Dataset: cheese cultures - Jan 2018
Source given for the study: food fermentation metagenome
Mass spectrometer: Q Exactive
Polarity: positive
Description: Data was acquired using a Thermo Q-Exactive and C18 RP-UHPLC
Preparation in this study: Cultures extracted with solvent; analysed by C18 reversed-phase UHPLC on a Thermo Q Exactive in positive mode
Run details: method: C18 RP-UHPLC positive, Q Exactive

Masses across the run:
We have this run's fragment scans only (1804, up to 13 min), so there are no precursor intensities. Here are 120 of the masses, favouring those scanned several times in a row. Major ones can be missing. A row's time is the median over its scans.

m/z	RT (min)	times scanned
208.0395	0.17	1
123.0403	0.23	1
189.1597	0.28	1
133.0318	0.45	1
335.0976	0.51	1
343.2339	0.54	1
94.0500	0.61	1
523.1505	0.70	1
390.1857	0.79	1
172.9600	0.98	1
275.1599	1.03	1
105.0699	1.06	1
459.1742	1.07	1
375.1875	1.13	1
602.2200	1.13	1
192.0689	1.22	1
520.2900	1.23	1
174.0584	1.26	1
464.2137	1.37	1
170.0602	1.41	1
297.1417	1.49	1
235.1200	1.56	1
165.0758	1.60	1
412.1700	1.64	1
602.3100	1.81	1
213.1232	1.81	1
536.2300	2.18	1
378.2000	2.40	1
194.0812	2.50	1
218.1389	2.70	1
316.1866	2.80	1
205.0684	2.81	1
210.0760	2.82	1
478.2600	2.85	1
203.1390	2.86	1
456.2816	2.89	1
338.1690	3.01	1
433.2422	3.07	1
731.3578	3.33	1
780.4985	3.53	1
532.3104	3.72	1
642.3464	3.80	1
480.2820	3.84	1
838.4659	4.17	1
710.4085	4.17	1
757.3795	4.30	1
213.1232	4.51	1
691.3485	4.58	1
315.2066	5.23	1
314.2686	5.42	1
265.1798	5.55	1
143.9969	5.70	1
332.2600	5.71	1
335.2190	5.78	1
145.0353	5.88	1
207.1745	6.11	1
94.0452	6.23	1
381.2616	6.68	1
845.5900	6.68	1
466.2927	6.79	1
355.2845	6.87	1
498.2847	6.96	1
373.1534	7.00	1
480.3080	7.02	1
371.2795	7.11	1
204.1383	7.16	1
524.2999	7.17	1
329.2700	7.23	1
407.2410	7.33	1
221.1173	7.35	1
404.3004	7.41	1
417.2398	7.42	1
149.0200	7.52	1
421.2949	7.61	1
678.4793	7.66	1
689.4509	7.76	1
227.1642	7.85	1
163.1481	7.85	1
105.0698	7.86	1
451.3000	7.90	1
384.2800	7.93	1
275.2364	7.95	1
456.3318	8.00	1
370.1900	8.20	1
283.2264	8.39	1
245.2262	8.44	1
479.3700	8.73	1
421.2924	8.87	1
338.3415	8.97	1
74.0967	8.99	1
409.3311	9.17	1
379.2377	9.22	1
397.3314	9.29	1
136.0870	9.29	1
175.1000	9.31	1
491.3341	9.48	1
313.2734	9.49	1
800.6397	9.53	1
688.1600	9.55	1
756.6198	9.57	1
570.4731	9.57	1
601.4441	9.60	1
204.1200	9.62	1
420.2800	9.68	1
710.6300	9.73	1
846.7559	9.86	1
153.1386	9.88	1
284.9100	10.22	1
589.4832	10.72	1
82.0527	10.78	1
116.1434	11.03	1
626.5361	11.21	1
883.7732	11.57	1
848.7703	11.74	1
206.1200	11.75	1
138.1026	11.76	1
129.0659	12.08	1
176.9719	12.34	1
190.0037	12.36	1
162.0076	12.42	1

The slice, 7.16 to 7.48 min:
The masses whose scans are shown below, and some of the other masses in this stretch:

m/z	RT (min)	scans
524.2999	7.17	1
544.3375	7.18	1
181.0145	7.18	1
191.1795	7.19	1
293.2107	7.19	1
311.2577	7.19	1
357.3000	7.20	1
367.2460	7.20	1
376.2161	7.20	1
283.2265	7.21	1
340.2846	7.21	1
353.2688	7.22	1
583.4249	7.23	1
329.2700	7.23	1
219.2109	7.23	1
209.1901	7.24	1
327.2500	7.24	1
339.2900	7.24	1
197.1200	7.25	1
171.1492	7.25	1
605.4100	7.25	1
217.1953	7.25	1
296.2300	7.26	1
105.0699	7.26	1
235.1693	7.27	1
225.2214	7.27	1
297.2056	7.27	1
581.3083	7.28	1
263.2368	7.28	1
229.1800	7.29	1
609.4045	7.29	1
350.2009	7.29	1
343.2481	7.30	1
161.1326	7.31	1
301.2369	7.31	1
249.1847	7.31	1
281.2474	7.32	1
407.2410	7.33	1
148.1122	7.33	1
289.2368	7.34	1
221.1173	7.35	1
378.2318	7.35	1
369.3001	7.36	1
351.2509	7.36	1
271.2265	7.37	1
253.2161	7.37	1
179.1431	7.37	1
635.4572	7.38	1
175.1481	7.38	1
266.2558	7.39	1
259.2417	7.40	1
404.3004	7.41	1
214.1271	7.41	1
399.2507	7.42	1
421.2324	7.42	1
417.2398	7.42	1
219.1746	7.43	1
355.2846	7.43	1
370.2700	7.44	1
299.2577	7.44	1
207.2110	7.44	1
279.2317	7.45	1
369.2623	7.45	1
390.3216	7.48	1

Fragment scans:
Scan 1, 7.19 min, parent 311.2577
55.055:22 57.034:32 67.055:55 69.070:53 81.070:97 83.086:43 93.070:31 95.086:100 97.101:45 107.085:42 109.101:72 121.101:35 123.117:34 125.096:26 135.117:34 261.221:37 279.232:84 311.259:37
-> Ion formula C19H35O3+; adduct and structure open.
Annotated peaks: 55.055 = C4H7+; 57.034 = C3H5O+; 67.055 = C5H7+; 69.070 = C5H9+; 81.070 = C6H9+; 83.086 = C6H11+; 93.070 = C7H9+; 95.086 = C7H11+; 97.101 = C7H13+; 107.085 = C8H11+; 109.101 = C8H13+; 121.101 = C9H13+; 123.117 = C9H15+; 125.096 = C8H13O+; 135.117 = C10H15+; 261.221 = C18H29O+; 279.232 = C18H31O2+ (loss of CH4O); 311.259 = C19H35O3+ (precursor)

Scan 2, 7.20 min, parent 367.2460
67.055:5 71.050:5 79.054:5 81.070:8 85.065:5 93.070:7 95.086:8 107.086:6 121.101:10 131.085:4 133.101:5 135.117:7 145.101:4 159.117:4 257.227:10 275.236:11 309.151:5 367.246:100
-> Ion formula probably C21H35O5+. The call may need more than this one scan.
Annotated peaks: 67.055 = C5H7+; 71.050 = C4H7O+; 79.054 = C6H7+; 81.070 = C6H9+; 85.065 = C5H9O+; 93.070 = C7H9+; 95.086 = C7H11+; 107.086 = C8H11+; 121.101 = C9H13+; 131.085 = C10H11+; 133.101 = C10H13+; 135.117 = C10H15+; 145.101 = C11H13+; 159.117 = C12H15+; 257.227 = C19H29+; 275.236 = C19H31O+ (loss of C2H4O4); 367.246 = C21H35O5+ (precursor)

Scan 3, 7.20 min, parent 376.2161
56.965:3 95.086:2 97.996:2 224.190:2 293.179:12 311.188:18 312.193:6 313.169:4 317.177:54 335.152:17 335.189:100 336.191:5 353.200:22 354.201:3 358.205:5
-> Ranked ion formulas (unconfirmed): C18H34NO5S+, score 0.21. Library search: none.

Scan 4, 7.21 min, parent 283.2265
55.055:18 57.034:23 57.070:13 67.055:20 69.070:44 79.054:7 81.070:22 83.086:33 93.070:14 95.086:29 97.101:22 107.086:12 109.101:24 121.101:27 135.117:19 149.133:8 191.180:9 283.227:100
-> Ion C17H31O3+, likely [M+H-H2O]+ of C17H32O4; structure open. Class: Glycerolipids.
Annotated peaks: 55.055 = C4H7+; 57.034 = C3H5O+; 57.070 = C4H9+; 67.055 = C5H7+; 69.070 = C5H9+; 79.054 = C6H7+; 81.070 = C6H9+; 83.086 = C6H11+; 93.070 = C7H9+; 95.086 = C7H11+; 97.101 = C7H13+; 107.086 = C8H11+; 109.101 = C8H13+; 121.101 = C9H13+; 135.117 = C10H15+; 149.133 = C11H17+; 191.180 = C14H23+ (loss of C3H8O3); 283.227 = C17H31O3+ (precursor)

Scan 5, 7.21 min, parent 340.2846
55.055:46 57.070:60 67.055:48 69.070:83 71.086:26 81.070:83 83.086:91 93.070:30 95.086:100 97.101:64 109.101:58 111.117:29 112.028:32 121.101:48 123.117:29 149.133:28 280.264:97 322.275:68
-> Ion formula C20H38NO3+; adduct and structure open.
Annotated peaks: 55.055 = C4H7+; 57.070 = C4H9+; 67.055 = C5H7+; 69.070 = C5H9+; 71.086 = C5H11+; 81.070 = C6H9+; 83.086 = C6H11+; 93.070 = C7H9+; 95.086 = C7H11+; 97.101 = C7H13+; 109.101 = C8H13+; 111.117 = C8H15+; 121.101 = C9H13+; 123.117 = C9H15+; 149.133 = C11H17+; 280.264 = C18H34NO+ (loss of C2H4O2); 322.275 = C20H36NO2+ (loss of H2O)

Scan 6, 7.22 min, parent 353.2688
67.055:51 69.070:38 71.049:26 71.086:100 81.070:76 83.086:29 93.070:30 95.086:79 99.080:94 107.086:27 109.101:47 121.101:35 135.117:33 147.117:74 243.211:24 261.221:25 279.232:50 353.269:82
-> Ion formula C21H37O4+; adduct and structure open.
Annotated peaks: 67.055 = C5H7+; 69.070 = C5H9+; 71.049 = C4H7O+; 71.086 = C5H11+; 81.070 = C6H9+; 83.086 = C6H11+; 93.070 = C7H9+; 95.086 = C7H11+; 99.080 = C6H11O+; 107.086 = C8H11+; 109.101 = C8H13+; 121.101 = C9H13+; 135.117 = C10H15+; 147.117 = C11H15+; 243.211 = C18H27+; 261.221 = C18H29O+ (loss of C3H8O3); 279.232 = C18H31O2+ (loss of C3H6O2); 353.269 = C21H37O4+ (precursor)

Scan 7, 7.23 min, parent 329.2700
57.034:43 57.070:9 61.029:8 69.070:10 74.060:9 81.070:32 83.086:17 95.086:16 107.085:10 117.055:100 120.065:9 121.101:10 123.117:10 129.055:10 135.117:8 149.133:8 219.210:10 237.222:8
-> Ion C19H37O4+, likely [M+H]+ of C19H36O4; structure open.
Annotated peaks: 57.034 = C3H5O+; 57.070 = C4H9+; 61.029 = C2H5O2+; 69.070 = C5H9+; 81.070 = C6H9+; 83.086 = C6H11+; 95.086 = C7H11+; 107.085 = C8H11+; 117.055 = C5H9O3+; 121.101 = C9H13+; 123.117 = C9H15+; 129.055 = C6H9O3+; 135.117 = C10H15+; 149.133 = C11H17+; 219.210 = C16H27+; 237.222 = C16H29O+ (loss of C3H8O3)

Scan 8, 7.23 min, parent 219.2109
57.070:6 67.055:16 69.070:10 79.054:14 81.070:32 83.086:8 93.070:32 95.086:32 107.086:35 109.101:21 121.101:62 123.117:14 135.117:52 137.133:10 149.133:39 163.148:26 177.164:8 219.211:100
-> Ion formula C16H27+; adduct and structure open.
Annotated peaks: 57.070 = C4H9+; 67.055 = C5H7+; 69.070 = C5H9+; 79.054 = C6H7+; 81.070 = C6H9+; 83.086 = C6H11+; 93.070 = C7H9+; 95.086 = C7H11+; 107.086 = C8H11+; 109.101 = C8H13+; 121.101 = C9H13+ (loss of C7H14); 123.117 = C9H15+ (loss of C7H12); 135.117 = C10H15+ (loss of C6H12); 137.133 = C10H17+ (loss of C6H10); 149.133 = C11H17+ (loss of C5H10); 163.148 = C12H19+ (loss of C4H8); 177.164 = C13H21+ (loss of C3H6); 219.211 = C16H27+ (precursor)

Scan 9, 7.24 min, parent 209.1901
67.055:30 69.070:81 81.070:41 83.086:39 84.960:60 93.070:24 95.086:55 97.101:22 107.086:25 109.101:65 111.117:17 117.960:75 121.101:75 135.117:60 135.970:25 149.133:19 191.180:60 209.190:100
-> Tentatively the lipid FA 14:1 (C14H26O2, [M+H-H2O]+).
Annotated peaks: 67.055 = C5H7+; 69.070 = C5H9+; 81.070 = C6H9+; 83.086 = C6H11+; 93.070 = C7H9+; 95.086 = C7H11+; 97.101 = C7H13+; 107.086 = C8H11+; 109.101 = C8H13+; 111.117 = C8H15+ (loss of C6H10O); 121.101 = C9H13+ (loss of C5H12O); 135.117 = C10H15+ (loss of C4H10O); 149.133 = C11H17+ (loss of C3H8O); 191.180 = C14H23+ (loss of H2O); 209.190 = C14H25O+ (precursor)

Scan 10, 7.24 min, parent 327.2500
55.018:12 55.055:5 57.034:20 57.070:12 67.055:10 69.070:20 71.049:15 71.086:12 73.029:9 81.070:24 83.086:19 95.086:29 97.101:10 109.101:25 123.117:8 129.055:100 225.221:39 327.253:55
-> By mass alone: 123.117 C9H15+, 109.101 C8H13+, 97.101 C7H13+, 95.086 C7H11+, 83.086 C6H11+, 81.070 C6H9+, 73.029 C3H5O2+, 71.086 C5H11+, 71.049 C4H7O+, 69.070 C5H9+, 67.055 C5H7+, 57.070 C4H9+, 57.034 C3H5O+, 55.055 C4H7+, 55.018 C3H3O+. No formula scored well. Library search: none.

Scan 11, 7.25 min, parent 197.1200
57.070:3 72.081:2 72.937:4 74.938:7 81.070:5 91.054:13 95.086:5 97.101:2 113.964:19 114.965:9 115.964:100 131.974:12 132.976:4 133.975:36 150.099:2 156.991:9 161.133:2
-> Likely inorganic or metal-containing ion.

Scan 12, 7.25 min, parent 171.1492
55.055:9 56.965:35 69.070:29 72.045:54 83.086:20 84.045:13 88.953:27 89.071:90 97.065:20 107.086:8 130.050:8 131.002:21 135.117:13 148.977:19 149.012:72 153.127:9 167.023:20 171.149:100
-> Ion C9H19N2O+, likely [M+H]+ of C9H18N2O; structure open.
Annotated peaks: 55.055 = C4H7+; 69.070 = C5H9+; 72.045 = C3H6NO+ (loss of C6H13N); 83.086 = C6H11+ (loss of C3H8N2O); 84.045 = C4H6NO+ (loss of C5H13N); 89.071 = C3H9N2O+ (loss of C6H10); 97.065 = C6H9O+ (loss of C3H10N2); 107.086 = C8H11+; 171.149 = C9H19N2O+ (precursor)

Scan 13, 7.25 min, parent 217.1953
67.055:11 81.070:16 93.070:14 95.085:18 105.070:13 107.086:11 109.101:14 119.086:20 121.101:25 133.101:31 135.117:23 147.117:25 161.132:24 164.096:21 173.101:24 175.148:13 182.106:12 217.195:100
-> Ion formula C16H25+; adduct and structure open.
Annotated peaks: 67.055 = C5H7+; 81.070 = C6H9+; 93.070 = C7H9+; 95.085 = C7H11+; 105.070 = C8H9+; 107.086 = C8H11+; 109.101 = C8H13+; 119.086 = C9H11+ (loss of C7H14); 121.101 = C9H13+ (loss of C7H12); 133.101 = C10H13+ (loss of C6H12); 135.117 = C10H15+ (loss of C6H10); 147.117 = C11H15+ (loss of C5H10); 161.132 = C12H17+ (loss of C4H8); 175.148 = C13H19+ (loss of C3H6); 217.195 = C16H25+ (precursor)

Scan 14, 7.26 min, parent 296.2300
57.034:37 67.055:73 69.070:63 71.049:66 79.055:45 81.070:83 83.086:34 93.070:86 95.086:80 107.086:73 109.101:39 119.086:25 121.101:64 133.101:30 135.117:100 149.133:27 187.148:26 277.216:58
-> Ion formula probably C18H31O3+. What was isolated is the M+1 isotope of that ion.

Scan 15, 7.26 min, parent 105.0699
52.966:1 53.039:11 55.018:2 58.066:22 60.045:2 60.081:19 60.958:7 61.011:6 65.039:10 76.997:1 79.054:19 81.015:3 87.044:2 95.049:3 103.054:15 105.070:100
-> Ion formula C8H9+; adduct and structure open.

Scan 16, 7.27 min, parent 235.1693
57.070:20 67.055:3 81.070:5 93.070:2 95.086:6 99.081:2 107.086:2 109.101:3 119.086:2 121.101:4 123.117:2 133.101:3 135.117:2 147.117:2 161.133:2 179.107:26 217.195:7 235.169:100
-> Ion C15H23O2+, likely [M+H]+ of C15H22O2; structure open.
Annotated peaks: 57.070 = C4H9+; 67.055 = C5H7+; 81.070 = C6H9+; 93.070 = C7H9+; 95.086 = C7H11+; 99.081 = C6H11O+; 107.086 = C8H11+; 109.101 = C8H13+; 119.086 = C9H11+; 121.101 = C9H13+; 123.117 = C9H15+; 133.101 = C10H13+; 135.117 = C10H15+; 147.117 = C11H15+ (loss of C4H8O2); 161.133 = C12H17+ (loss of C3H6O2); 179.107 = C11H15O2+ (loss of C4H8); 235.169 = C15H23O2+ (precursor)
Chance of each structure for C15H22O2 [M+H]+: 22% 3,5-Ditert-butyl-4-hydroxybenzaldehyde, CC(C)(C)c1cc(C=O)cc(C(C)(C)C)c1O; 13% 3,5-Di-tert-butylsalicylaldehyde, CC(C)(C)c1cc(C=O)c(O)c(C(C)(C)C)c1; 4% 3,5-Di-tert-butylbenzoic acid, CC(C)(C)c1cc(C(=O)O)cc(C(C)(C)C)c1; 61% something else

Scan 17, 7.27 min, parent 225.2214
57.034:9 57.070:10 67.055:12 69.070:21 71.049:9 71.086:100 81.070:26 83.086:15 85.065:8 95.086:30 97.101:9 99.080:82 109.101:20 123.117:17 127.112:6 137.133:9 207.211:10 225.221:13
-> Ion formula C15H29O+; adduct and structure open.
Annotated peaks: 57.034 = C3H5O+; 57.070 = C4H9+; 67.055 = C5H7+; 69.070 = C5H9+; 71.049 = C4H7O+; 71.086 = C5H11+; 81.070 = C6H9+; 83.086 = C6H11+; 85.065 = C5H9O+; 95.086 = C7H11+; 97.101 = C7H13+; 99.080 = C6H11O+; 109.101 = C8H13+; 123.117 = C9H15+; 127.112 = C8H15O+ (loss of C7H14); 137.133 = C10H17+ (loss of C5H12O); 207.211 = C15H27+ (loss of H2O); 225.221 = C15H29O+ (precursor)

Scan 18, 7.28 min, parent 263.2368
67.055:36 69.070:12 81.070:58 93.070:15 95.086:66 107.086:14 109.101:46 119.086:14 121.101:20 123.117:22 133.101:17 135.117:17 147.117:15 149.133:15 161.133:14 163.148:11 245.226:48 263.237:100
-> Ion formula C18H31O+; adduct and structure open. Class: Fatty Acyls.
Annotated peaks: 67.055 = C5H7+; 69.070 = C5H9+; 81.070 = C6H9+; 93.070 = C7H9+; 95.086 = C7H11+; 107.086 = C8H11+; 109.101 = C8H13+; 119.086 = C9H11+; 121.101 = C9H13+; 123.117 = C9H15+; 133.101 = C10H13+; 135.117 = C10H15+; 147.117 = C11H15+; 149.133 = C11H17+; 161.133 = C12H17+; 163.148 = C12H19+; 245.226 = C18H29+ (loss of H2O); 263.237 = C18H31O+ (precursor)

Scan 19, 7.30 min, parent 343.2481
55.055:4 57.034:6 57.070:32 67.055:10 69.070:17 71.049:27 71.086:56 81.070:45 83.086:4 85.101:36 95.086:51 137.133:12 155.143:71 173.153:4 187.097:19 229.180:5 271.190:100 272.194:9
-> Ion formula C19H35O5+; adduct and structure open.
Annotated peaks: 55.055 = C4H7+; 57.034 = C3H5O+; 57.070 = C4H9+; 67.055 = C5H7+; 69.070 = C5H9+; 71.049 = C4H7O+; 71.086 = C5H11+; 81.070 = C6H9+; 83.086 = C6H11+; 85.101 = C6H13+; 95.086 = C7H11+; 137.133 = C10H17+; 155.143 = C10H19O+; 187.097 = C9H15O4+; 229.180 = C13H25O3+; 271.190 = C15H27O4+ (loss of C4H8O)

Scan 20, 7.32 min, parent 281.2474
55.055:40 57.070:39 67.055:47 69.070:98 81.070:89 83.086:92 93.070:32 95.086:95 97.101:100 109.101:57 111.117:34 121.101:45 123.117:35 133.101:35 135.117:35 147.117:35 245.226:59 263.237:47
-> Ion formula C18H33O2+; adduct and structure open. Class: Fatty Acyls.
Annotated peaks: 55.055 = C4H7+; 57.070 = C4H9+; 67.055 = C5H7+; 69.070 = C5H9+; 81.070 = C6H9+; 83.086 = C6H11+; 93.070 = C7H9+; 95.086 = C7H11+; 97.101 = C7H13+; 109.101 = C8H13+; 111.117 = C8H15+; 121.101 = C9H13+; 123.117 = C9H15+; 133.101 = C10H13+; 135.117 = C10H15+; 147.117 = C11H15+; 245.226 = C18H29+ (loss of 2 H2O); 263.237 = C18H31O+ (loss of H2O)

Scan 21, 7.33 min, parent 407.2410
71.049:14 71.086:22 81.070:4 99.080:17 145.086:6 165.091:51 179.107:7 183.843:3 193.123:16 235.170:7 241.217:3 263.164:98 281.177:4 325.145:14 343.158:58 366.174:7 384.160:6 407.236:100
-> By mass alone: 145.086 C7H13O3+, 99.080 C6H11O+, 71.086 C5H11+, 71.049 C4H7O+. No formula scored well. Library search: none.

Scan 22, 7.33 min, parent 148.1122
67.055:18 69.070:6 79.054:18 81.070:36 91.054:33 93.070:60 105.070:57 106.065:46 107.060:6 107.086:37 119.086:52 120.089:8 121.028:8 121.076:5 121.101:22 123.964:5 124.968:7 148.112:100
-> Ion formula C10H14N+; adduct and structure open.
Annotated peaks: 67.055 = C5H7+ (loss of C5H7N); 69.070 = C5H9+ (loss of C5H5N); 79.054 = C6H7+ (loss of C4H7N); 81.070 = C6H9+ (loss of C4H5N); 91.054 = C7H7+ (loss of C3H7N); 93.070 = C7H9+ (loss of C3H5N); 105.070 = C8H9+ (loss of C2H5N); 106.065 = C7H8N+ (loss of C3H6); 107.086 = C8H11+ (loss of C2H3N); 119.086 = C9H11+ (loss of CH3N); 121.101 = C9H13+ (loss of HCN); 148.112 = C10H14N+ (precursor)

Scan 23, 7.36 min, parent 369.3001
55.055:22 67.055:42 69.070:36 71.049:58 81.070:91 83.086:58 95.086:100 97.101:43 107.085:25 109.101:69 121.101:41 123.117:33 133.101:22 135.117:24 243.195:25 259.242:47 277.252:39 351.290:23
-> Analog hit: MG 18:1 | [M+H]+ | delta +12.0000 | +C. 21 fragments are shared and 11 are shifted. So [M+H]+ of C22H40O4. The scaffold is a hypothesis.
Annotated peaks: 55.055 = C4H7+; 67.055 = C5H7+; 69.070 = C5H9+; 71.049 = C4H7O+; 81.070 = C6H9+; 83.086 = C6H11+; 95.086 = C7H11+; 97.101 = C7H13+; 107.085 = C8H11+; 109.101 = C8H13+; 121.101 = C9H13+; 123.117 = C9H15+; 133.101 = C10H13+; 135.117 = C10H15+; 259.242 = C19H31+; 277.252 = C19H33O+ (loss of C3H8O3); 351.290 = C22H39O3+ (loss of H2O)

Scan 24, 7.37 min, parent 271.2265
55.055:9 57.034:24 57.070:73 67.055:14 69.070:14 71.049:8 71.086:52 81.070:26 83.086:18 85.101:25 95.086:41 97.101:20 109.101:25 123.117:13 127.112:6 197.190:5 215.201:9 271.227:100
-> Ion formula C16H31O3+; adduct and structure open.
Annotated peaks: 55.055 = C4H7+; 57.034 = C3H5O+; 57.070 = C4H9+; 67.055 = C5H7+; 69.070 = C5H9+; 71.049 = C4H7O+; 71.086 = C5H11+; 81.070 = C6H9+; 83.086 = C6H11+; 85.101 = C6H13+; 95.086 = C7H11+; 97.101 = C7H13+; 109.101 = C8H13+; 123.117 = C9H15+; 127.112 = C8H15O+; 197.190 = C13H25O+ (loss of C3H6O2); 215.201 = C13H27O2+ (loss of C3H4O); 271.227 = C16H31O3+ (precursor)

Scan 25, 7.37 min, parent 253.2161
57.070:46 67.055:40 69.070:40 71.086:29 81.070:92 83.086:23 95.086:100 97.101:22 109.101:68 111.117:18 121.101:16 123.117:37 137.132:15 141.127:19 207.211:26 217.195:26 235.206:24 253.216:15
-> Level 3: related to the [M+H-2H2O]+ ion of 8-hydroxy-8-(3-octyloxiran-2-yl)octanoic acid, CCCCCCCCC1OC1C(O)CCCCCCC(=O)O, with -C2H2 (-26.0157 Da). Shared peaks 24, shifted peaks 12. Ion formula C16H29O2+. The formula is firmer than the structure.
Annotated peaks: 57.070 = C4H9+; 67.055 = C5H7+; 69.070 = C5H9+; 71.086 = C5H11+; 81.070 = C6H9+; 83.086 = C6H11+; 95.086 = C7H11+; 97.101 = C7H13+; 109.101 = C8H13+; 111.117 = C8H15+; 121.101 = C9H13+; 123.117 = C9H15+; 137.132 = C10H17+; 141.127 = C9H17O+; 207.211 = C15H27+ (loss of CH2O2); 217.195 = C16H25+ (loss of 2 H2O); 235.206 = C16H27O+ (loss of H2O); 253.216 = C16H29O2+ (precursor)

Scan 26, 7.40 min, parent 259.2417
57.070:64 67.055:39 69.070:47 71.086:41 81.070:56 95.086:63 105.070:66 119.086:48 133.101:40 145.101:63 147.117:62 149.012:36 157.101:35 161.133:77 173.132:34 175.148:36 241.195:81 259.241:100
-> Ion formula C19H31+; adduct and structure open. This scan alone may not settle the call.
Annotated peaks: 57.070 = C4H9+; 67.055 = C5H7+; 69.070 = C5H9+; 71.086 = C5H11+; 81.070 = C6H9+; 95.086 = C7H11+; 105.070 = C8H9+; 119.086 = C9H11+; 133.101 = C10H13+; 145.101 = C11H13+; 147.117 = C11H15+; 161.133 = C12H17+ (loss of C7H14); 173.132 = C13H17+ (loss of C6H14); 175.148 = C13H19+ (loss of C6H12); 259.241 = C19H31+ (precursor)

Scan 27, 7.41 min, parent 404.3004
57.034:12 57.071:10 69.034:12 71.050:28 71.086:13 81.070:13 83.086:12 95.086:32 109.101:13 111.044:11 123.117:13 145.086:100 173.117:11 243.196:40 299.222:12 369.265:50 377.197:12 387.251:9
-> Ion C21H42NO6+, likely [M+NH4]+ of C21H38O6; structure open. Class: Glycerolipids.
Annotated peaks: 57.034 = C3H5O+; 57.071 = C4H9+; 69.034 = C4H5O+; 71.050 = C4H7O+; 71.086 = C5H11+; 81.070 = C6H9+; 83.086 = C6H11+; 95.086 = C7H11+; 109.101 = C8H13+; 111.044 = C6H7O2+; 123.117 = C9H15+; 145.086 = C7H13O3+; 173.117 = C9H17O3+; 243.196 = C14H27O3+; 299.222 = C17H31O4+; 369.265 = C21H37O5+ (loss of H2O + NH3)

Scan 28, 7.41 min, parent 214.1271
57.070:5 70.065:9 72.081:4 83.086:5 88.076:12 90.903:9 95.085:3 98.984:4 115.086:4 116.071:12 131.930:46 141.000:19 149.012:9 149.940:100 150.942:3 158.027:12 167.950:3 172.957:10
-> By mass alone: 88.076 C4H10NO+, 70.065 C4H8N+. No formula scored well. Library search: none.

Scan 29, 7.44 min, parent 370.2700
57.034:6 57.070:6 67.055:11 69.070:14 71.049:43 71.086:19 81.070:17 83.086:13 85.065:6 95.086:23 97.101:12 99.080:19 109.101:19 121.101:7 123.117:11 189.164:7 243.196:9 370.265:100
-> By mass alone: 123.117 C9H15+, 121.101 C9H13+, 109.101 C8H13+, 99.080 C6H11O+, 97.101 C7H13+, 95.086 C7H11+, 85.065 C5H9O+, 83.086 C6H11+, 81.070 C6H9+, 71.086 C5H11+, 71.049 C4H7O+, 69.070 C5H9+, 67.055 C5H7+, 57.070 C4H9+, 57.034 C3H5O+. No formula scored well. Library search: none.

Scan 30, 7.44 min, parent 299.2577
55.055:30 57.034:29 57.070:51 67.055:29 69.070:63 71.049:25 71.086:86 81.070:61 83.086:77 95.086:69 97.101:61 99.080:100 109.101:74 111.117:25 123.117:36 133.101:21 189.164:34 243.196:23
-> Ion formula C18H35O3+; adduct and structure open. Class: Fatty Acyls.
Annotated peaks: 55.055 = C4H7+; 57.034 = C3H5O+; 57.070 = C4H9+; 67.055 = C5H7+; 69.070 = C5H9+; 71.049 = C4H7O+; 71.086 = C5H11+; 81.070 = C6H9+; 83.086 = C6H11+; 95.086 = C7H11+; 97.101 = C7H13+; 99.080 = C6H11O+; 109.101 = C8H13+; 111.117 = C8H15+; 123.117 = C9H15+; 133.101 = C10H13+; 243.196 = C14H27O3+ (loss of C4H8)

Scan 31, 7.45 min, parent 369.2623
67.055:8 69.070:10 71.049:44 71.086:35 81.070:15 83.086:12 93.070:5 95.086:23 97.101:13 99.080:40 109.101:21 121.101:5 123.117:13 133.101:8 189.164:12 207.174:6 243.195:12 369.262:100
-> Elutes with scan 27, and together they fit one molecule, C21H38O6, as [M+NH4]+ there and [M+H-H2O]+ here. So this ion is probably C21H37O5+.
Annotated peaks: 67.055 = C5H7+; 69.070 = C5H9+; 71.049 = C4H7O+; 71.086 = C5H11+; 81.070 = C6H9+; 83.086 = C6H11+; 93.070 = C7H9+; 95.086 = C7H11+; 97.101 = C7H13+; 99.080 = C6H11O+; 109.101 = C8H13+; 121.101 = C9H13+; 123.117 = C9H15+; 133.101 = C10H13+; 189.164 = C14H21+; 207.174 = C14H23O+; 243.195 = C14H27O3+; 369.262 = C21H37O5+ (precursor)

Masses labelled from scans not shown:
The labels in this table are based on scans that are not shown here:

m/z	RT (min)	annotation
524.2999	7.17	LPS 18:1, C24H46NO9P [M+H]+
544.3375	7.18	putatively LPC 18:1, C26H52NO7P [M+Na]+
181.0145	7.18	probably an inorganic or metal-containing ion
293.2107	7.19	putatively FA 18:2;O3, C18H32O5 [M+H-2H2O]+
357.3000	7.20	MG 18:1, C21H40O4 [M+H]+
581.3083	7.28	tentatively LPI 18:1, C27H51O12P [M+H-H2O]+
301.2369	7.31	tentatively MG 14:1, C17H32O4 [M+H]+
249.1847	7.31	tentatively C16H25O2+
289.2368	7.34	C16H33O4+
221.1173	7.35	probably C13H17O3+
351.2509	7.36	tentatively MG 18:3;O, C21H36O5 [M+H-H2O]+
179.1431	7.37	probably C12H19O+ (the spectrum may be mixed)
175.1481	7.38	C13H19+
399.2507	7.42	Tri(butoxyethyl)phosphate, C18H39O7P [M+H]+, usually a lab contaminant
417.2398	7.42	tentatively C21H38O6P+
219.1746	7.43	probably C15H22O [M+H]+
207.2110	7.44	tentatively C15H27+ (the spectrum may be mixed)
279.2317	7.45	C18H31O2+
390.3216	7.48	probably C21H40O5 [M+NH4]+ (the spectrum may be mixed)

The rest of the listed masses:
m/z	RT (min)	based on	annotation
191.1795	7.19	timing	probably [M+H-2H2O]+ of the molecule that gives 209.1901 (tentatively FA 14:1)
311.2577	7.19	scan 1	C19H35O3+
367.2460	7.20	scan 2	tentatively C21H35O5+
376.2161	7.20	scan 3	unlabelled
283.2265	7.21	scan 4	probably C17H32O4 [M+H-H2O]+
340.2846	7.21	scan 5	C20H38NO3+
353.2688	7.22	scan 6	C21H37O4+
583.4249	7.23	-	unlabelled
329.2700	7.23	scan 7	probably C19H36O4 [M+H]+
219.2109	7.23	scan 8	C16H27+
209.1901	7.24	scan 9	tentatively FA 14:1, C14H26O2 [M+H-H2O]+
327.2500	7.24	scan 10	unlabelled
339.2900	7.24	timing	probably [M+H-H2O]+ of the molecule that gives 357.3000 (MG 18:1)
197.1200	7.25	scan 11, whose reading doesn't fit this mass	unlabelled
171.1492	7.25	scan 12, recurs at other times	probably C9H18N2O [M+H]+ (perhaps background, or a peak's tail)
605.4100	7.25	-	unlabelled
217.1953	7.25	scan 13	C16H25+
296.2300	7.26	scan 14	perhaps an isotope peak of C18H31O3+
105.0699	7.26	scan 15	probably C8H9+
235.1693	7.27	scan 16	probably C15H22O2 [M+H]+
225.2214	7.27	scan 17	C15H29O+
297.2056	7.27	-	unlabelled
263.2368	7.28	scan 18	C18H31O+
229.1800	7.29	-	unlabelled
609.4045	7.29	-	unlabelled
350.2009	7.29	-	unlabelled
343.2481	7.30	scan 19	C19H35O5+
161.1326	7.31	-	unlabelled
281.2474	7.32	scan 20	C18H33O2+
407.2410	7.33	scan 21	unlabelled
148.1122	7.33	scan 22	C10H14N+
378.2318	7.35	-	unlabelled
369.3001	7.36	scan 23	probably C22H40O4 [M+H]+
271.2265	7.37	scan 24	C16H31O3+
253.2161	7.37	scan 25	C16H29O2+
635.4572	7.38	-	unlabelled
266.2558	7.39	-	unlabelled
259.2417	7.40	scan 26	probably C19H31+
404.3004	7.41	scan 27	probably C21H38O6 [M+NH4]+
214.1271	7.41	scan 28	unlabelled
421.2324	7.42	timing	probably [M+Na]+ of the molecule that gives 399.2507 (Tri(butoxyethyl)phosphate), usually a lab contaminant
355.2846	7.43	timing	probably [M+H-H2O]+ of the molecule that gives 390.3216 (C21H40O5)
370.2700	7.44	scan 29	unlabelled
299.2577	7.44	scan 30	C18H35O3+
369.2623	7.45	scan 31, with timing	probably [M+H-H2O]+ of the molecule that gives 404.3004 (C21H38O6)

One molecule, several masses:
- At 7.20 min, 2 masses probably come from one molecule, MG 18:1 (C21H40O4): 357.3000 [M+H]+ and 339.2900 [M+H-H2O]+.
- At 7.24 min, 2 masses probably come from one molecule, tentatively FA 14:1 (C14H26O2): 209.1901 [M+H-H2O]+ and 191.1795 [M+H-2H2O]+.
- At 7.41 min, 2 masses probably come from one molecule, C21H38O6: 404.3004 [M+NH4]+ and 369.2623 [M+H-H2O]+.
- At 7.42 min, 2 masses probably come from one molecule, Tri(butoxyethyl)phosphate (C18H39O7P), usually a lab contaminant: 399.2507 [M+H]+ and 421.2324 [M+Na]+.
- At 7.48 min, 2 masses probably come from one molecule, C21H40O5: 390.3216 [M+NH4]+ and 355.2846 [M+H-H2O]+.